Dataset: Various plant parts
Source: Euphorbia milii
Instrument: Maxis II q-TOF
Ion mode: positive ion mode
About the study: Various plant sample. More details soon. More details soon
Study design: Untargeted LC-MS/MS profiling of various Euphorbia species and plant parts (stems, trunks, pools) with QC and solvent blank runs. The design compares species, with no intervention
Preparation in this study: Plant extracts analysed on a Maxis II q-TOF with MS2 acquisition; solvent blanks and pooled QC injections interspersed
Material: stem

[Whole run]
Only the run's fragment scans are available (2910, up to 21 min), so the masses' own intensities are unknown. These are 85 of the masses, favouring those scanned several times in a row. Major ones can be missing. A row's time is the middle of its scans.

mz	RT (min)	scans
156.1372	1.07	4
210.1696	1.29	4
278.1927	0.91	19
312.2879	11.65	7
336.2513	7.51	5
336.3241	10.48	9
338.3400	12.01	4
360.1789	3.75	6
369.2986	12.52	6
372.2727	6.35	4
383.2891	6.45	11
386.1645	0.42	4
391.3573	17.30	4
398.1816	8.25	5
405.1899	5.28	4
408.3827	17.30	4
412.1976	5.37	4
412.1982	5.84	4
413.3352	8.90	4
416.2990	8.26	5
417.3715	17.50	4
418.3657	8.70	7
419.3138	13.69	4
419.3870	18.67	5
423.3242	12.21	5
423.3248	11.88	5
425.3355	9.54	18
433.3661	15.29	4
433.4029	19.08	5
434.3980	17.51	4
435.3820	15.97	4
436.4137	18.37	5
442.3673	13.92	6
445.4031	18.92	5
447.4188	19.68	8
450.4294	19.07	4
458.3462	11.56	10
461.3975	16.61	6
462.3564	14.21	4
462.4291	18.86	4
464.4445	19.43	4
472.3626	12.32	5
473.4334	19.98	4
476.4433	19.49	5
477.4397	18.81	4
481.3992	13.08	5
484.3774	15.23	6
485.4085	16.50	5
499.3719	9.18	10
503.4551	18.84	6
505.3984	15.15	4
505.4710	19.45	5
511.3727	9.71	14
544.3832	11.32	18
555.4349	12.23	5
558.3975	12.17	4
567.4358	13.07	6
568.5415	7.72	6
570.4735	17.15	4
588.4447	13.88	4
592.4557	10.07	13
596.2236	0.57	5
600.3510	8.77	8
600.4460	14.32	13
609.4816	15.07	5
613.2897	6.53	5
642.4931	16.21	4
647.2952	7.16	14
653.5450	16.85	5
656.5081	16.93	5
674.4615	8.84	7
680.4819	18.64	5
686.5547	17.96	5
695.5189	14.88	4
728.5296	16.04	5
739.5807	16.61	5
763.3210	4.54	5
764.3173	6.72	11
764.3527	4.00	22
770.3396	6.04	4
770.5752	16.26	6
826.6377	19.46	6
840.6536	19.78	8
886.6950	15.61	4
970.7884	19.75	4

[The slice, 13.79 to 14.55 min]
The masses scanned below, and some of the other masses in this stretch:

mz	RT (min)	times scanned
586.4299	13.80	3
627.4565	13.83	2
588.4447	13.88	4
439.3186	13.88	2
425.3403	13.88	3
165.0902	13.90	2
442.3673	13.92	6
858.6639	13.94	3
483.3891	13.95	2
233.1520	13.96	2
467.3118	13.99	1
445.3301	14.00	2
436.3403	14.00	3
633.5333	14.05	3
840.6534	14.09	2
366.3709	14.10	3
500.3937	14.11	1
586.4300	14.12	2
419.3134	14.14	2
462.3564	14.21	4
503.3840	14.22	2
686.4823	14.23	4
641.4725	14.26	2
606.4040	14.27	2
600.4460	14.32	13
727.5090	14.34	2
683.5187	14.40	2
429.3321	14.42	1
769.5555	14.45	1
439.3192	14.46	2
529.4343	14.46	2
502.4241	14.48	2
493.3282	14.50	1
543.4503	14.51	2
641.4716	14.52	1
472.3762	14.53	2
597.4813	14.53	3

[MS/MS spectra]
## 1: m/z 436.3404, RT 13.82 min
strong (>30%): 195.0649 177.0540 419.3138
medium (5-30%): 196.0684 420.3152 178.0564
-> [M+NH4]+ of C26H42O4; a weak lead is hexadecyl (E)-3-(4-hydroxy-3-methoxyphenyl)prop-2-enoate, CCCCCCCCCCCCCCCCOC(=O)C=Cc1ccc(O)c(OC)c1 or something close to it.
Peak formulas, by exact mass: m/z 419.3138 C26H43O4+; m/z 195.0649 C10H11O4+; m/z 177.0540 C10H9O3+

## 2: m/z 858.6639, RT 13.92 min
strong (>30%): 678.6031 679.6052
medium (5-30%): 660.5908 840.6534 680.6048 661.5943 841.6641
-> Probably HexCer 42:2;O5, C48H91NO11, as [M+H]+.
Peak formulas, by exact mass: m/z 840.6534 C48H90NO10+; m/z 678.6031 C42H80NO5+; m/z 660.5908 C42H78NO4+

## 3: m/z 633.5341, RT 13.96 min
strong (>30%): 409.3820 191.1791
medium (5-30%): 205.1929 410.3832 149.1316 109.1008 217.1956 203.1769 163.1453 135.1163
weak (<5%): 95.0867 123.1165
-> Candidate ion formulas, none certain: C42H69N2O2+, score 0.19.

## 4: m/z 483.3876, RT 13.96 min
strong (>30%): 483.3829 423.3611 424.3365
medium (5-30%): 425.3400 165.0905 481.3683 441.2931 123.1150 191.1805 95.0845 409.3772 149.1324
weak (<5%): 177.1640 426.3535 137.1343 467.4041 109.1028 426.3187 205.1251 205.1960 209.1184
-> Likely formula C32H50O3 ([M+H]+, ion C32H51O3+). A better scan would help confirm this.
Peak formulas, by exact mass: m/z 483.3829 precursor; m/z 423.3611 C30H47O+; m/z 209.1184 C12H17O3+; m/z 205.1960 C15H25+; m/z 191.1805 C14H23+; m/z 177.1640 C13H21+; m/z 165.0905 C10H13O2+; m/z 149.1324 C11H17+; m/z 123.1150 C9H15+; m/z 109.1028 C8H13+; m/z 95.0845 C7H11+

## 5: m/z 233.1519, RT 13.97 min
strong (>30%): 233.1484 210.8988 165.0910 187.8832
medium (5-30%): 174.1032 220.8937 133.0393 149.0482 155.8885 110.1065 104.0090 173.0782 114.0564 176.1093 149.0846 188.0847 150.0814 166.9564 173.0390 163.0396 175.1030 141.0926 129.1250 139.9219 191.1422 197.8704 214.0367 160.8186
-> Neutral losses: C2H2O to 191.1422, C5H8 to 165.0910. Small ions: 141.0926 C8H13O2+, 114.0564 C5H8NO2+.

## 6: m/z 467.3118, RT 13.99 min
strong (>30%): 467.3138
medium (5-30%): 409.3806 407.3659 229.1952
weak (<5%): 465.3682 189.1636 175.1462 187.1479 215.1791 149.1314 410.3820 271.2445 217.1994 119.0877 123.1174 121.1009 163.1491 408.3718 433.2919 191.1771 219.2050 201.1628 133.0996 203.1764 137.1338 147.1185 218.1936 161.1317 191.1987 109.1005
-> Small ions: 163.1491 C12H19+, 137.1338 C10H17+, 123.1174 C9H15+.

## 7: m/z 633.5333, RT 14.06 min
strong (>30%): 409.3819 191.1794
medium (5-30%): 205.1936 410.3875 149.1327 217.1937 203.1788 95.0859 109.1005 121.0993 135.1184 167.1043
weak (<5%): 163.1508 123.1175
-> Candidate ion formulas, none certain: C42H69N2O2+, score 0.27. Small ions: 135.1184 C10H15+, 95.0859 C7H11+.

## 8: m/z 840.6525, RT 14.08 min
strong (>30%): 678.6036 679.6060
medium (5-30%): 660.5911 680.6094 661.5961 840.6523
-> Probably HexCer 42:3;O4, C48H89NO10, as [M+H]+.
Peak formulas, by exact mass: m/z 840.6523 precursor; m/z 678.6036 C42H80NO5+; m/z 660.5911 C42H78NO4+

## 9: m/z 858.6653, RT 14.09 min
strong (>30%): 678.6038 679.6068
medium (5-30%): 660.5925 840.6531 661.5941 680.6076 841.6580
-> Probably HexCer 42:2;O5, C48H91NO11, as [M+H]+.
Peak formulas, by exact mass: m/z 840.6531 C48H90NO10+; m/z 678.6038 C42H80NO5+; m/z 660.5925 C42H78NO4+

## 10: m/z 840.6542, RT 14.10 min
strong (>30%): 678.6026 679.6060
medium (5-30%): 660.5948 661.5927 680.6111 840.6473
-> Probably HexCer 42:3;O4, C48H89NO10, as [M+H]+.
Peak formulas, by exact mass: m/z 840.6473 precursor; m/z 678.6026 C42H80NO5+; m/z 660.5948 C42H78NO4+

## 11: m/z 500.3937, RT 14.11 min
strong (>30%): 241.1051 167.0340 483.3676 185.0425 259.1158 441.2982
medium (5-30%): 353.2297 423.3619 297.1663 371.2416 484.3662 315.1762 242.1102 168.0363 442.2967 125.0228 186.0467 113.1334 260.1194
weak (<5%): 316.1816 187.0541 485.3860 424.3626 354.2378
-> Likely formula C28H50O6 ([M+NH4]+, ion C28H54NO6+). A better scan would help confirm this.
Peak formulas, by exact mass: m/z 484.3662 C27H50NO6+; m/z 483.3676 C28H51O6+; m/z 371.2416 C20H35O6+; m/z 315.1762 C16H27O6+; m/z 259.1158 C12H19O6+; m/z 241.1051 C12H17O5+; m/z 185.0425 C8H9O5+; m/z 167.0340 C8H7O4+; m/z 125.0228 C6H5O3+; m/z 113.1334 C8H17+

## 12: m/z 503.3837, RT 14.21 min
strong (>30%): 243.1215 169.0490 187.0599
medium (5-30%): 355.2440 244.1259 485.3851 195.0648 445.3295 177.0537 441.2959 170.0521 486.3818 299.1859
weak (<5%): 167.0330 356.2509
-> The ion is C30H51N2O4+. Another ion of the same compound would help confirm this. Much of the strong signal is not assigned to this ion.

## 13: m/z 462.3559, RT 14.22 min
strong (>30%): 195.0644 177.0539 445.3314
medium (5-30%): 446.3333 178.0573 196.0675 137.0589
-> [M+NH4]+ of C28H44O4; a weak lead is CCCCCCCCC=CCCCCCCCCOC(=O)C=Cc1ccc(O)c(OC)c1 or something close to it. Likely class: Cinnamic acids and derivatives.
Chance of each structure for C28H44O4 [M+NH4]+: CCCCCCCCC=CCCCCCCCCOC(=O)C=Cc1ccc(O)c(OC)c1: 40%; CCCCCCCCC=CCCCCCCCCOC(=O)C=Cc1ccc(OC)c(O)c1: 5%; something else: 55%
Peak formulas, by exact mass: m/z 445.3314 C28H45O4+; m/z 195.0644 C10H11O4+; m/z 177.0539 C10H9O3+; m/z 137.0589 C8H9O2+

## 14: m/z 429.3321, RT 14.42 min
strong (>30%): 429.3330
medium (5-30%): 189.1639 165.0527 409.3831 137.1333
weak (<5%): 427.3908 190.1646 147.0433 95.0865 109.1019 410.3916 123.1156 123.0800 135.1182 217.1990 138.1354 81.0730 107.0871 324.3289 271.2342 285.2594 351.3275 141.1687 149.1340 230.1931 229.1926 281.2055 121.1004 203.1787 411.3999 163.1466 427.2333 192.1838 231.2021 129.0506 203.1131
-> Small ions: 149.1340 C11H17+, 137.1333 C10H17+, 135.1182 C10H15+, 109.1019 C8H13+, 107.0871 C8H11+, 95.0865 C7H11+.

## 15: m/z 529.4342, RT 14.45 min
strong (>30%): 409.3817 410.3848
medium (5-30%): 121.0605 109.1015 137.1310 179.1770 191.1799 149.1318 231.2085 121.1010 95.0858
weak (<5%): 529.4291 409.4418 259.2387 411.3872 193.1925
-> Best ion formula, uncertain: C30H58NO6+. The selected precursor is its M+1 isotope peak.

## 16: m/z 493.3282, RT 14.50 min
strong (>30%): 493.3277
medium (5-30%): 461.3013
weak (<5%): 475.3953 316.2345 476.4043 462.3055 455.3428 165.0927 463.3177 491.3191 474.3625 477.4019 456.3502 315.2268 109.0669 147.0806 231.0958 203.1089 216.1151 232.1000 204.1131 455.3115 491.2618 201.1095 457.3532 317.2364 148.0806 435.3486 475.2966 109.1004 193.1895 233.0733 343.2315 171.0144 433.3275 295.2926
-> Neutral losses: CH2O to 463.3177, CH4O to 461.3013, HCl to 457.3532.

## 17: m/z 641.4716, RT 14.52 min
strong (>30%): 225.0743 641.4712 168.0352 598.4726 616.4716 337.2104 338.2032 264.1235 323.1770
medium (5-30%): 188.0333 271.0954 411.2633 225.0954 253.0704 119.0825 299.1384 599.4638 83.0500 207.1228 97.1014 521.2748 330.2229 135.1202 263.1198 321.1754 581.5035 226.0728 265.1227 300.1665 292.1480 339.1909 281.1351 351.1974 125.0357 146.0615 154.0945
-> Neutral losses: C2H2O to 599.4638. Small ions: 97.1014 C7H13+.

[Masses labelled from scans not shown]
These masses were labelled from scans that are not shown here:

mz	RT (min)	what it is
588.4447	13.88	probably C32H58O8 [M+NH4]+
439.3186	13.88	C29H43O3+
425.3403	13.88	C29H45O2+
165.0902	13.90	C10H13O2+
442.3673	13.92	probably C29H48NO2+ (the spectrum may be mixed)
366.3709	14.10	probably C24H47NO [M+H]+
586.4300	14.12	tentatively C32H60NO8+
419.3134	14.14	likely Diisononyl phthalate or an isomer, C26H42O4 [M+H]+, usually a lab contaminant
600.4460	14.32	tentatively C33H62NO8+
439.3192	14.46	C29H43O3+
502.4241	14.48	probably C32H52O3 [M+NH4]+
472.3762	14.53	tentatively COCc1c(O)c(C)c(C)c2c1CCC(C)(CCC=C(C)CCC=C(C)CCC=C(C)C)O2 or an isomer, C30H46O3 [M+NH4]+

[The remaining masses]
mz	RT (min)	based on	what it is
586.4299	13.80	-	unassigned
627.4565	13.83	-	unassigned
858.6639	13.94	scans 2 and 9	likely HexCer 42:2;O5, C48H91NO11 [M+H]+
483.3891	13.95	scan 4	probably C32H50O3 [M+H]+
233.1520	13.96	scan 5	unassigned
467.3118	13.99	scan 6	unassigned
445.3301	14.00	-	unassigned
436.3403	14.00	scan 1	tentatively hexadecyl (E)-3-(4-hydroxy-3-methoxyphenyl)prop-2-enoate or an isomer, C26H42O4 [M+NH4]+
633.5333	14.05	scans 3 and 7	unassigned
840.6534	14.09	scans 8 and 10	likely HexCer 42:3;O4, C48H89NO10 [M+H]+
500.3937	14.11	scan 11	probably C28H50O6 [M+NH4]+
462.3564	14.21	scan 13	tentatively CCCCCCCCC=CCCCCCCCCOC(=O)C=Cc1ccc(O)c(OC)c1 or an isomer, C28H44O4 [M+NH4]+
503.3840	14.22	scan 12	probably C30H51N2O4+ (the spectrum may be mixed)
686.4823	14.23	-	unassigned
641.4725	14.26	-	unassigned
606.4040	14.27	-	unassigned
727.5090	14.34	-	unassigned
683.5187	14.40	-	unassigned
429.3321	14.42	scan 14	unassigned
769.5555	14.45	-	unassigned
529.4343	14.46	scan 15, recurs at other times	perhaps an isotope peak of C30H58NO6+ (perhaps background, or a peak's tail)
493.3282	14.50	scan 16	unassigned
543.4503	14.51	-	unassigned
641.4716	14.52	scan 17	unassigned
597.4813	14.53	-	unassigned